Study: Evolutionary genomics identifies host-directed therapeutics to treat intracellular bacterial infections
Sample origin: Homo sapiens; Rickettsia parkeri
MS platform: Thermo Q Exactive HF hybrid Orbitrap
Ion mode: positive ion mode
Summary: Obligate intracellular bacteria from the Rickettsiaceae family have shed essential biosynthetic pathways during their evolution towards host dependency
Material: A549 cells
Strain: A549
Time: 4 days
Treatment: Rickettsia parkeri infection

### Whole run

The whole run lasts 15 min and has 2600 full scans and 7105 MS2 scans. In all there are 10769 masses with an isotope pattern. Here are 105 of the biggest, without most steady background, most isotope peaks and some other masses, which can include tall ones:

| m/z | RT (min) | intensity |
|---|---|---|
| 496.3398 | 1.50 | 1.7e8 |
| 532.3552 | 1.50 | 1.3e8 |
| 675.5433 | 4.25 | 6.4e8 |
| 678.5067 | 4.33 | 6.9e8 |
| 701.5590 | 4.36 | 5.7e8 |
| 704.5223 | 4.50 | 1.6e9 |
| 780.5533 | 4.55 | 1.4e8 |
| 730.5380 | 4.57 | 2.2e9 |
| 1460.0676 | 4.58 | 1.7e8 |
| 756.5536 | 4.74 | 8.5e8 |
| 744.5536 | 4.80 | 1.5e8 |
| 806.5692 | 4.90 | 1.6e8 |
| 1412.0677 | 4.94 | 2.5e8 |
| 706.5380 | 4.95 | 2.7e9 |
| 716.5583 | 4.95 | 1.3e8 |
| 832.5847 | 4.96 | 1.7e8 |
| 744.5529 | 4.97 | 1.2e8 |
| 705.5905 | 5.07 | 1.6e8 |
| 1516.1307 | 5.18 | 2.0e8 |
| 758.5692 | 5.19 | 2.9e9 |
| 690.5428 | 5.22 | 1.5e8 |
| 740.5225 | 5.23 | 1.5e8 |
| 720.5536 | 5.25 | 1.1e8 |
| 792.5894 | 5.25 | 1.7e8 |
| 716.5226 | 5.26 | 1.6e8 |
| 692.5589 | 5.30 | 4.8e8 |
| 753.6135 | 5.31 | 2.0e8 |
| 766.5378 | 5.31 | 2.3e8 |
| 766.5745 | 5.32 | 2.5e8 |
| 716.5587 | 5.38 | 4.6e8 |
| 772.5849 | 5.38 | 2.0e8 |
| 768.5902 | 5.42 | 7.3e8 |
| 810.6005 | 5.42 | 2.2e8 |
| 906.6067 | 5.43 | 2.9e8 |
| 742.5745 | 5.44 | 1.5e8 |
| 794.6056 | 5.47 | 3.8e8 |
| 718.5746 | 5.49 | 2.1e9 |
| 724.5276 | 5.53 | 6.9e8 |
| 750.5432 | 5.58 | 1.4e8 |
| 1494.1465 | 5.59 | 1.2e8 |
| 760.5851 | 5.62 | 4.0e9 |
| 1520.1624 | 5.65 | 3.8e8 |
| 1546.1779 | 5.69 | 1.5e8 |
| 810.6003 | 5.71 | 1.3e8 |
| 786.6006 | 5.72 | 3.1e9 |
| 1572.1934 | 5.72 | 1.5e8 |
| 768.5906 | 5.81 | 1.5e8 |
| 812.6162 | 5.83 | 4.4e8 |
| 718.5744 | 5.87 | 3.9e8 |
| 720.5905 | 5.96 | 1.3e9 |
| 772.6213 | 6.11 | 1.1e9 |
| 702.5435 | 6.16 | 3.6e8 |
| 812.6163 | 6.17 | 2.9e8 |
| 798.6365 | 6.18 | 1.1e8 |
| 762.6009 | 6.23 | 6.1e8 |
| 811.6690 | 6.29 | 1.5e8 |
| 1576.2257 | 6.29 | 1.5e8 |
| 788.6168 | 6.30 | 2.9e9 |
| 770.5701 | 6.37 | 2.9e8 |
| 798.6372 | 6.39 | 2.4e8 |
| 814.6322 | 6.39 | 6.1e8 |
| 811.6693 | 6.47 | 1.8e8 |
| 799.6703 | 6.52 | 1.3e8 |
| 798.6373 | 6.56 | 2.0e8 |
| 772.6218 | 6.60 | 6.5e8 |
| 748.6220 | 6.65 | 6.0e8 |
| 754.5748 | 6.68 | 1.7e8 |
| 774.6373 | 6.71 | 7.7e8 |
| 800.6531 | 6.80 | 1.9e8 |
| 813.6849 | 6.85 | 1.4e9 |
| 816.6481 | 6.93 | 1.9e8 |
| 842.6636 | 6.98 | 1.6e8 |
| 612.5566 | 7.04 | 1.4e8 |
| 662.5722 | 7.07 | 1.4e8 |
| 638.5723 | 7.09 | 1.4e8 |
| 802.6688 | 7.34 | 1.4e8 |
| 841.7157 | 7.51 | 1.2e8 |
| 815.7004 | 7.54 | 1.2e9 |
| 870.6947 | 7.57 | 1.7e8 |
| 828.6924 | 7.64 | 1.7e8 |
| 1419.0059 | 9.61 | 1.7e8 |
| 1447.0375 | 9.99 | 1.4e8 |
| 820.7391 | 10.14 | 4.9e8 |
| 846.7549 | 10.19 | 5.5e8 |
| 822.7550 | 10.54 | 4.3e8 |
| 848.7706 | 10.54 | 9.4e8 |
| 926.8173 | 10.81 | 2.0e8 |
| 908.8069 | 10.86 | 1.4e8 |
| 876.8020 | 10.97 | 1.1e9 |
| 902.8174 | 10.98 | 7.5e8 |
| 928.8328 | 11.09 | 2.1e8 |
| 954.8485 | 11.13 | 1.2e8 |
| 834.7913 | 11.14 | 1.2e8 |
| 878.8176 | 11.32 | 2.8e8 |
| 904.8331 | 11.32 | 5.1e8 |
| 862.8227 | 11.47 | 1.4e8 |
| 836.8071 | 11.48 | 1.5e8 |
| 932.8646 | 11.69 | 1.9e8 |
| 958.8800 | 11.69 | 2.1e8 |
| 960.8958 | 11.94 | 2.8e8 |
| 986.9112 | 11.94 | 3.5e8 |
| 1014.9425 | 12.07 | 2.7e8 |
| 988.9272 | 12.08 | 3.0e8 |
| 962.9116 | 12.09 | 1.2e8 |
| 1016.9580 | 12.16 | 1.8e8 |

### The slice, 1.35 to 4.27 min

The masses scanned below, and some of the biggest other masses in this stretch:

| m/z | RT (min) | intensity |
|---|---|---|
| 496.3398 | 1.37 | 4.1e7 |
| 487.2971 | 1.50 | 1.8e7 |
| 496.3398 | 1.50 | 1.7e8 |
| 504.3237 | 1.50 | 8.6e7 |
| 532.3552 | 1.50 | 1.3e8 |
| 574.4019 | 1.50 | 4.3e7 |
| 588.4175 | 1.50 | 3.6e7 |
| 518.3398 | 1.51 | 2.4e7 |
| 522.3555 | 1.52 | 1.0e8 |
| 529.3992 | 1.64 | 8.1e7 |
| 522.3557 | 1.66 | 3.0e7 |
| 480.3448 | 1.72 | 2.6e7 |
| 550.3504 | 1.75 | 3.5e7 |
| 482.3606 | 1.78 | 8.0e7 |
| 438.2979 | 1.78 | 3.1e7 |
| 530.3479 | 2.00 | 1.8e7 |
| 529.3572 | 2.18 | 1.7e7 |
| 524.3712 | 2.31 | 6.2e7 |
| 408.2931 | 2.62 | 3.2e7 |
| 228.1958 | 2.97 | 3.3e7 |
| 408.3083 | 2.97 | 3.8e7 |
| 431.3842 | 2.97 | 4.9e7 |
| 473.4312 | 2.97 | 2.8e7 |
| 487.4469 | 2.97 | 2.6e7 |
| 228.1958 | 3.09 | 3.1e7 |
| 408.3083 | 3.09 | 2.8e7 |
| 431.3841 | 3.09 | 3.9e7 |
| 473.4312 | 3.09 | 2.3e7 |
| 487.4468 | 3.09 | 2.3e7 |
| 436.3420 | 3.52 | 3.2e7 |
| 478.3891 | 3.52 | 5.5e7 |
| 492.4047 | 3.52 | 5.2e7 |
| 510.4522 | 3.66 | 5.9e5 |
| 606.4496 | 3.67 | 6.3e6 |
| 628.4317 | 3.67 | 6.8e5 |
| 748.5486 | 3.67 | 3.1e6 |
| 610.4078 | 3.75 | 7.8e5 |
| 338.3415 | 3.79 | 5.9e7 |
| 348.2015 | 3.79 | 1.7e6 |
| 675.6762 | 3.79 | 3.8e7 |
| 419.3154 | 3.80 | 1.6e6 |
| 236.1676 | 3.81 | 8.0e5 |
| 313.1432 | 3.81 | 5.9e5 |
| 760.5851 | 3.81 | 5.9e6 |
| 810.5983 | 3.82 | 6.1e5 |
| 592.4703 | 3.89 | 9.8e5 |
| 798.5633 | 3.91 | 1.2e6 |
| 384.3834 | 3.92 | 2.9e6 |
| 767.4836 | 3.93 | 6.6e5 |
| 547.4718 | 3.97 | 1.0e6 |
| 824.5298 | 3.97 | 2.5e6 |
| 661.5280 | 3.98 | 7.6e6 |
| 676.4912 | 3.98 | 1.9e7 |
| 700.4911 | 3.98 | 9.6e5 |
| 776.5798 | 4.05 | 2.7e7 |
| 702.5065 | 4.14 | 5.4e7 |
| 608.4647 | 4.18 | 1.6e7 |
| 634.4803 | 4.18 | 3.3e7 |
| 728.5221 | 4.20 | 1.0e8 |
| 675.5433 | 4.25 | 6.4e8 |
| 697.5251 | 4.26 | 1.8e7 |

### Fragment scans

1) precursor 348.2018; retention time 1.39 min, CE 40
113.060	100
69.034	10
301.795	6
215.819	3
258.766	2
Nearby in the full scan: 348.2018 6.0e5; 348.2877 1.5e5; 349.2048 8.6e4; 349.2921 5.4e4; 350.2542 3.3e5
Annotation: C16H30NO7+; most likely C16H26O7 as [M+NH4]+. No structure assigned. Estimated probability 0.72. Class: Carboxylic acids and derivatives.
Peaks:
  69.034 C4H5O+
  113.060 C6H9O2+
Ranked candidates for C16H26O7 [M+NH4]+:
  Tetraethylene glycol dimethacrylate, C=C(C)C(=O)OCCOCCOCCOCCOC(=O)C(=C)C (0.50)
  other (0.50)

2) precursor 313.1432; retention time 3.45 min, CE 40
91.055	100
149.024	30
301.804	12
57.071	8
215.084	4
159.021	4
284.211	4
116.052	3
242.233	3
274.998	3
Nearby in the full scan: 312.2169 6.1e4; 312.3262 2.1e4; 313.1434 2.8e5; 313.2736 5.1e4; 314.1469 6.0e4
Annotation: Likely Benzyl butyl phthalate, CCCCOC(=O)c1ccccc1C(=O)OCc1ccccc1 or a close isomer (C19H20O4, [M+H]+). Estimated probability 0.81. Class: Benzene and substituted derivatives.
Peaks:
  57.071 C4H9+
  91.055 C7H7+
  149.024 C8H5O3+ (loss of C11H16O)

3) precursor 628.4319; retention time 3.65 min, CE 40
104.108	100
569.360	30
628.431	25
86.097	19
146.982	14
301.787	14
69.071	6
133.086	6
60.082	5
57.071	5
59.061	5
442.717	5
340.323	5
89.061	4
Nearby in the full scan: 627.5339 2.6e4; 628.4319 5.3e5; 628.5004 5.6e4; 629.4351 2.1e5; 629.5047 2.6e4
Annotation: Likely the lipid LPC 24:1 (C32H64NO7P, [M+Na]+). Estimated probability 0.90.
Peaks:
  57.071 C4H9+
  60.082 C3H10N+
  69.071 C5H9+
  86.097 C5H12N+
  104.108 C5H14NO+
  340.323 C21H42NO2+
  569.360 C29H55NaO7P+ (loss of C3H9N)
  628.431 precursor

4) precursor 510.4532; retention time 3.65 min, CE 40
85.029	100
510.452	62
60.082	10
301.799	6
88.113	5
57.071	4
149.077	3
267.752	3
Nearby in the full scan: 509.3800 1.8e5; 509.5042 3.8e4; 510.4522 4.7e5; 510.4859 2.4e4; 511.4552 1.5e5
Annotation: Fragments with one fitting formula: 88.113 C5H14N+, 85.029 C4H5O2+. Often a marker: 85.029 (the acylcarnitine marker); isomers are possible. Tentative formulas, best first: C31H60NO4+ 0.42. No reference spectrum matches.

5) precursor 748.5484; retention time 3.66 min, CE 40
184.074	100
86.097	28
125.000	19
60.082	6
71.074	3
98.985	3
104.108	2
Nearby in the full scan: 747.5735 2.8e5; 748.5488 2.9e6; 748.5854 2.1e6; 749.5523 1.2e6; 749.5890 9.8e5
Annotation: Likely the lipid PC 32:1;O (C40H78NO9P, [M+H]+). Estimated probability 0.81.
Peaks:
  60.082 C3H10N+
  86.097 C5H12N+
  125.000 C2H6O4P+
  184.074 C5H15NO4P+

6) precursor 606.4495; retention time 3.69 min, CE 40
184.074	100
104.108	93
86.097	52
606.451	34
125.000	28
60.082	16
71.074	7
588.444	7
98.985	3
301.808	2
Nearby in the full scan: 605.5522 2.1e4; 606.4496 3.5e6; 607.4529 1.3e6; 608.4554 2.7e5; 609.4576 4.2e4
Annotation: Appears at about the same time as scan 3, and together they fit one molecule, C32H64NO7P, as [M+Na]+ there and [M+H]+ here. Fragments are those of a lysophosphatidylcholine. Mass fits LPC 24:1, C32H64NO7P, as [M+H]+.
Peaks:
  60.082 C3H10N+
  86.097 C5H12N+
  104.108 C5H14NO+
  125.000 C2H6O4P+
  184.074 C5H15NO4P+
  588.444 C32H63NO6P+ (loss of H2O)
  606.451 precursor

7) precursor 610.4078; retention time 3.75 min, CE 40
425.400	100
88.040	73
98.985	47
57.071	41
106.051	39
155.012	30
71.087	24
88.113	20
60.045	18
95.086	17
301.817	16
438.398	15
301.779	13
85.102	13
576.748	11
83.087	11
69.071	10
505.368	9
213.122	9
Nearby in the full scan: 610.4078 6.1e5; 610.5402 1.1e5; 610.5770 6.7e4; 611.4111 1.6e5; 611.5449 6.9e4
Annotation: The ion is C30H61NO9P+. Estimated probability 0.99. Class: Glycerophospholipids.
Peaks:
  57.071 C4H9+
  60.045 C2H6NO+
  69.071 C5H9+
  71.087 C5H11+
  83.087 C6H11+
  85.102 C6H13+
  88.040 C3H6NO2+
  88.113 C5H14N+
  95.086 C7H11+
  98.985 H4O4P+
  106.051 C3H8NO3+
  155.012 C3H8O5P+
  438.398 C27H52NO3+ (loss of C3H9O6P)
  505.368 C27H54O6P+ (loss of C3H7NO3)

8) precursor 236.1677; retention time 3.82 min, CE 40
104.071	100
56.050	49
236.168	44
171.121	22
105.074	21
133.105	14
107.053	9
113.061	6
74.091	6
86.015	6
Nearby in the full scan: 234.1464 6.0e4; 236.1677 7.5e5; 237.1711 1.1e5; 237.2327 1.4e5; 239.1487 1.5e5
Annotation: Fragments with one fitting formula: 104.071 C4H10NO2+. Formula: undetermined. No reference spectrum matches.

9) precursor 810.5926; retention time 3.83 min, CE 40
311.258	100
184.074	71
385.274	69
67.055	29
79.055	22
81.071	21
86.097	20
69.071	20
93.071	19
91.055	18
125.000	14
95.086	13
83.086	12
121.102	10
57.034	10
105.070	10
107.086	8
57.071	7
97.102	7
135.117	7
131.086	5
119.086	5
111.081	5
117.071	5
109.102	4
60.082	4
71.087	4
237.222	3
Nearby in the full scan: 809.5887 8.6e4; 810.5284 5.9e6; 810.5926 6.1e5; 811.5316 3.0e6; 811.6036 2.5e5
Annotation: Fragments with one fitting formula: 135.117 C10H15+, 131.086 C10H11+, 121.102 C9H13+, 119.086 C9H11+, 107.086 C8H11+, 105.070 C8H9+, 97.102 C7H13+, 95.086 C7H11+, 93.071 C7H9+, 91.055 C7H7+, 86.097 C5H12N+, 83.086 C6H11+, 81.071 C6H9+, 79.055 C6H7+, 69.071 C5H9+, 67.055 C5H7+. Often a marker: 91.055 (benzyl or tropylium); isomers are possible. Formula: undetermined. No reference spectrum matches. The spectrum may be mixed.

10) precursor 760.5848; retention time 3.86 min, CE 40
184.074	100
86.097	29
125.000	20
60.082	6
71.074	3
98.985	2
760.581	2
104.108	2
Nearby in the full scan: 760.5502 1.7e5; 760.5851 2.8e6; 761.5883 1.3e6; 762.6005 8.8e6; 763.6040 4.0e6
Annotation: [M+H]+ of PC 34:1, C42H82NO8P (rule-based lipid annotation).
Peaks:
  60.082 C3H10N+
  86.097 C5H12N+
  125.000 C2H6O4P+
  184.074 C5H15NO4P+
  760.581 precursor

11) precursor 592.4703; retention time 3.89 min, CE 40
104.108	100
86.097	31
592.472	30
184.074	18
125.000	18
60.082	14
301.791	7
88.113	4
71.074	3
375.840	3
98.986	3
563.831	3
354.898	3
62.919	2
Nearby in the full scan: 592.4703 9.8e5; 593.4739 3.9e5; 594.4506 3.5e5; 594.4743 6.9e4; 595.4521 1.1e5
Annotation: [M+H]+ of LPC O-24:1, C32H66NO6P. Estimated probability 0.94.
Peaks:
  60.082 C3H10N+
  86.097 C5H12N+
  104.108 C5H14NO+
  125.000 C2H6O4P+
  184.074 C5H15NO4P+
  592.472 precursor

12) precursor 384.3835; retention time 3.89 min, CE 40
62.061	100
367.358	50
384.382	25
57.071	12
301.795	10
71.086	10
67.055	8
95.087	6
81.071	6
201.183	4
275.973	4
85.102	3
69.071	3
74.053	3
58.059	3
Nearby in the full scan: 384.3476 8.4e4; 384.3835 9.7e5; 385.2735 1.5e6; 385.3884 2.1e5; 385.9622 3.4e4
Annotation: NAE 22:0, C24H49NO2, [M+H]+; N-acylethanolamine by its class-specific fragments.
Peaks:
  57.071 C4H9+
  62.061 C2H8NO+
  67.055 C5H7+
  71.086 C5H11+
  81.071 C6H9+
  95.087 C7H11+
  384.382 precursor

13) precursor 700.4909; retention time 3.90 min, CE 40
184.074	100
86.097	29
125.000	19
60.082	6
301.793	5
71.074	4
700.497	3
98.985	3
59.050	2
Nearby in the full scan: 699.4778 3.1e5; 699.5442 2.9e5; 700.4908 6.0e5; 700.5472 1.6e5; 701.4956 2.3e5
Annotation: Lipid: PC 30:3 (C38H70NO8P, [M+H]+).
Peaks:
  60.082 C3H10N+
  86.097 C5H12N+
  125.000 C2H6O4P+
  184.074 C5H15NO4P+
  700.497 precursor

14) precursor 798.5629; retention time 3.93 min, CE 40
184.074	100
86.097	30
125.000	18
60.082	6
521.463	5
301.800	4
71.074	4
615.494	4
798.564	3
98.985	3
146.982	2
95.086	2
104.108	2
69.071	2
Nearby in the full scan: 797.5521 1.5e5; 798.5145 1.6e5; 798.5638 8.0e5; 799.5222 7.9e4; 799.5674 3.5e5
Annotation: [M+H]+ of PC 36:4;O, C44H80NO9P. Estimated probability 0.93.
Peaks:
  60.082 C3H10N+
  86.097 C5H12N+
  125.000 C2H6O4P+
  184.074 C5H15NO4P+
  798.564 precursor

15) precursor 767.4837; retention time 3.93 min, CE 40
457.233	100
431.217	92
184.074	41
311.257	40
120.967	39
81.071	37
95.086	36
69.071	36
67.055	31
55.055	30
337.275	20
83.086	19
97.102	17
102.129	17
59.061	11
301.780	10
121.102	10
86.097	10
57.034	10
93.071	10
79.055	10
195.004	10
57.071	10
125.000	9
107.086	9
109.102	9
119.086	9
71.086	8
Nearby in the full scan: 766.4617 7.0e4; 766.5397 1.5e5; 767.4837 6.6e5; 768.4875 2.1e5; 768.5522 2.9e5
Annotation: Fragments with one fitting formula: 121.102 C9H13+, 119.086 C9H11+, 107.086 C8H11+, 102.129 C6H16N+, 97.102 C7H13+, 95.086 C7H11+, 93.071 C7H9+, 86.097 C5H12N+, 83.086 C6H11+, 81.071 C6H9+, 79.055 C6H7+, 71.086 C5H11+, 67.055 C5H7+, 59.061 C2H7N2+, 55.055 C4H7+. Formula: undetermined. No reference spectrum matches.

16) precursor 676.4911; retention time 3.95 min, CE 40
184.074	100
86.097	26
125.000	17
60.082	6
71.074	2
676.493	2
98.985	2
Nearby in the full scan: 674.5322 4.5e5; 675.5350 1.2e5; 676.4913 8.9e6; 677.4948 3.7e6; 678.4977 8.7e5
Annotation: [M+H]+ of PC 28:1, C36H70NO8P (rule-based lipid annotation).
Peaks:
  60.082 C3H10N+
  86.097 C5H12N+
  125.000 C2H6O4P+
  184.074 C5H15NO4P+
  676.493 precursor

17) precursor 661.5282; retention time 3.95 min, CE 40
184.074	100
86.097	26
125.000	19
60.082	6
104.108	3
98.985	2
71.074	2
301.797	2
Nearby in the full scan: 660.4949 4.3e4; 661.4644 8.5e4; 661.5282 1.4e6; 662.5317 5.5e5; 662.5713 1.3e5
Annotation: Fragments are those of a sphingomyelin. Mass fits SM 31:1;O2, C36H73N2O6P, as [M+H]+.
Peaks:
  60.082 C3H10N+
  86.097 C5H12N+
  125.000 C2H6O4P+
  184.074 C5H15NO4P+

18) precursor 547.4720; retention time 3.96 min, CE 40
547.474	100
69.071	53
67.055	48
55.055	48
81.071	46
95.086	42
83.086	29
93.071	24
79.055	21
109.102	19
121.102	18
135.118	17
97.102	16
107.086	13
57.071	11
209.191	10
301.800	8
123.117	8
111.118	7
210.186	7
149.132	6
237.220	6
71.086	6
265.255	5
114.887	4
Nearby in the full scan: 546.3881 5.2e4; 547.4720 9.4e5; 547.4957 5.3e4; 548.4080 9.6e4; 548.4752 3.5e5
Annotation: C35H63O4+; most likely C35H64O5 as [M+H-H2O]+. No structure assigned. Estimated probability 0.94. Class: Glycerolipids.
Peaks:
  55.055 C4H7+
  57.071 C4H9+
  67.055 C5H7+
  69.071 C5H9+
  71.086 C5H11+
  79.055 C6H7+
  81.071 C6H9+
  83.086 C6H11+
  93.071 C7H9+
  95.086 C7H11+
  97.102 C7H13+
  107.086 C8H11+
  109.102 C8H13+
  111.118 C8H15+
  121.102 C9H13+
  123.117 C9H15+
  135.118 C10H15+
  209.191 C14H25O+
  265.255 C18H33O+
  547.474 precursor

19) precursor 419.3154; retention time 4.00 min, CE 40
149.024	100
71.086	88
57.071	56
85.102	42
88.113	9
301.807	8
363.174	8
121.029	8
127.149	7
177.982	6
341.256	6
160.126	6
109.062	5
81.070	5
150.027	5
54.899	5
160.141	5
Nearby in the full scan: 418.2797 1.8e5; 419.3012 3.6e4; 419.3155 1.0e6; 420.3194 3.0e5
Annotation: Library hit: Diisononyl phthalate; C26H42O4; [M+H]+; CC(C)CCCCCCOC(=O)c1ccccc1C(=O)OCCCCCCC(C)C. Stereochemistry is not determined. Class: Benzenoids / Benzene and substituted derivatives.
Peaks:
  57.071 C4H9+
  71.086 C5H11+
  85.102 C6H13+
  121.029 C7H5O2+
  149.024 C8H5O3+

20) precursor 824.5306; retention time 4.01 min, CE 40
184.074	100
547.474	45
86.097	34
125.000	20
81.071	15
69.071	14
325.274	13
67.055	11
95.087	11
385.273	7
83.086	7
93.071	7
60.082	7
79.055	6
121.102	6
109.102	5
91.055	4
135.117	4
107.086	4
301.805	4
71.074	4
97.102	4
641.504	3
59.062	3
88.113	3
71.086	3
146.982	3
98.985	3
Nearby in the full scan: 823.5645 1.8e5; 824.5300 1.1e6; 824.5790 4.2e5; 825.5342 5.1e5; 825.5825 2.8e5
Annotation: Fragments with one fitting formula: 121.102 C9H13+, 109.102 C8H13+, 95.087 C7H11+, 93.071 C7H9+, 86.097 C5H12N+, 83.086 C6H11+, 81.071 C6H9+, 79.055 C6H7+, 69.071 C5H9+, 67.055 C5H7+. Formula: undetermined. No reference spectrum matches.

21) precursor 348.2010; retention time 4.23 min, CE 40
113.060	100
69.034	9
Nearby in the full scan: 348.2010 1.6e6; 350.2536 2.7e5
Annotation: [M+NH4]+ of C16H26O7; a weak lead is Tetraethylene glycol dimethacrylate, C=C(C)C(=O)OCCOCCOCCOCCOC(=O)C(=C)C or something close to it. Estimated probability 0.52.
Peaks:
  69.034 C4H5O+
  113.060 C6H9O2+
Ranked candidates for C16H26O7 [M+NH4]+:
  Tetraethylene glycol dimethacrylate, C=C(C)C(=O)OCCOCCOCCOCCOC(=O)C(=C)C (0.32)
  CC=CC(=O)OCCOCCOCCOCCOC(=O)C=CC (0.03)
  other (0.65)

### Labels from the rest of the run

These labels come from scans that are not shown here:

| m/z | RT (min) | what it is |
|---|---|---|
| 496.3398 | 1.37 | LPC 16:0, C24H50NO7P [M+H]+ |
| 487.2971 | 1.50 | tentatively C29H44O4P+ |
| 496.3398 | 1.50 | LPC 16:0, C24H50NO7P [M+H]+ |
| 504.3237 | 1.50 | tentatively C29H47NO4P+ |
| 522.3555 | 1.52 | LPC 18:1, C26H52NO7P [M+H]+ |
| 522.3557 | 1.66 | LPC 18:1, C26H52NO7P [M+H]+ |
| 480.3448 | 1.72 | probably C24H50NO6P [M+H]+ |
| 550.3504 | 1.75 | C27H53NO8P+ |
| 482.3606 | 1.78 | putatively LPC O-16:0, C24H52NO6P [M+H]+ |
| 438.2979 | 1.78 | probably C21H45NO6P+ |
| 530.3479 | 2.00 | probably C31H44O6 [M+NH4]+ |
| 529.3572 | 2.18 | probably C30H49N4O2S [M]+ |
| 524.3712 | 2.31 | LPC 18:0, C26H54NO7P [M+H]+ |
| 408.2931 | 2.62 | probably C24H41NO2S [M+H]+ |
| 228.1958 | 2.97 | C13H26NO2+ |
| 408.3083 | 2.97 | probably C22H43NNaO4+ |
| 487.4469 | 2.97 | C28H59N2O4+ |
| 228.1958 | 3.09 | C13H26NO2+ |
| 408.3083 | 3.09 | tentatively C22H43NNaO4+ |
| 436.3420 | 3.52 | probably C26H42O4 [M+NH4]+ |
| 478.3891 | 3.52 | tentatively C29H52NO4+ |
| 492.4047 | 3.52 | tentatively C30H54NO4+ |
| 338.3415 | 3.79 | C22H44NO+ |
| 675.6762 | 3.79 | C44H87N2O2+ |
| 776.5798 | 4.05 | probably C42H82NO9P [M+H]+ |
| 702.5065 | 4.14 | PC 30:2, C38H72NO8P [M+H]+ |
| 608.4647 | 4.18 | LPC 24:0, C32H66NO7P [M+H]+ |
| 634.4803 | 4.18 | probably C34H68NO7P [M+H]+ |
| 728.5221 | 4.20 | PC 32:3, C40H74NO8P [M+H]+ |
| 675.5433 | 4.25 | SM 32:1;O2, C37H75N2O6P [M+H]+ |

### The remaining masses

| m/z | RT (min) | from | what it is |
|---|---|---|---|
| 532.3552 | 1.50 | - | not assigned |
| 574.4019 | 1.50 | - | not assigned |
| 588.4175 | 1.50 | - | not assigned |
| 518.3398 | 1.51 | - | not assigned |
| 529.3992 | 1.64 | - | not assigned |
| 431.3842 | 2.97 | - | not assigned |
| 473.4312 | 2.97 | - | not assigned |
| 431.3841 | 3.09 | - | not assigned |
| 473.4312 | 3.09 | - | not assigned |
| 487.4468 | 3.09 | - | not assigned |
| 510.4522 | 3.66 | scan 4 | not assigned |
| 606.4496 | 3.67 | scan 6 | LPC 24:1, C32H64NO7P [M+H]+ |
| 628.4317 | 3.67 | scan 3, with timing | probably [M+Na]+ of the molecule that gives 606.4496 (LPC 24:1) |
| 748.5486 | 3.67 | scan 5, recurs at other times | likely PC 32:1;O, C40H78NO9P [M+H]+ (perhaps background, or a peak's tail) |
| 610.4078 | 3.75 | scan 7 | C30H61NO9P+ |
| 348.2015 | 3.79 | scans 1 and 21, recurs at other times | tentatively Tetraethylene glycol dimethacrylate or an isomer, C16H26O7 [M+NH4]+, usually a lab contaminant (perhaps background, or a peak's tail) |
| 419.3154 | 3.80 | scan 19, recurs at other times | putatively Diisononyl phthalate or an isomer, C26H42O4 [M+H]+, usually a lab contaminant (perhaps background, or a peak's tail) |
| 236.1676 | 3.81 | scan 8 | not assigned |
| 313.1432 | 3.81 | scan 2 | likely Benzyl butyl phthalate or an isomer, C19H20O4 [M+H]+, usually a lab contaminant |
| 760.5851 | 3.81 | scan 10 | PC 34:1, C42H82NO8P [M+H]+ |
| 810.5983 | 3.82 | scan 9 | not assigned |
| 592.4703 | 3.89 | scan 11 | LPC O-24:1, C32H66NO6P [M+H]+ |
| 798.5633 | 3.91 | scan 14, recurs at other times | PC 36:4;O, C44H80NO9P [M+H]+ (perhaps background, or a peak's tail) |
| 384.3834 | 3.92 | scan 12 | NAE 22:0, C24H49NO2 [M+H]+ |
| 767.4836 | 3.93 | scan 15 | not assigned |
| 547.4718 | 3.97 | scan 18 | probably C35H64O5 [M+H-H2O]+ |
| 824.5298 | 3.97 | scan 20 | not assigned |
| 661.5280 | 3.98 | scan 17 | SM 31:1;O2, C36H73N2O6P [M+H]+ |
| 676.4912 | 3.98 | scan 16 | PC 28:1, C36H70NO8P [M+H]+ |
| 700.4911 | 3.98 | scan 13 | PC 30:3, C38H70NO8P [M+H]+ |
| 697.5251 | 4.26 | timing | probably [M+Na]+ of the molecule that gives 675.5433 (SM 32:1;O2) |

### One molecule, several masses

- At 3.67 min, 2 masses probably come from one molecule, LPC 24:1 (C32H64NO7P): 606.4496 [M+H]+ and 628.4317 [M+Na]+.
- At 4.25 min, 2 masses probably come from one molecule, SM 32:1;O2 (C37H75N2O6P): 675.5433 [M+H]+ and 697.5251 [M+Na]+.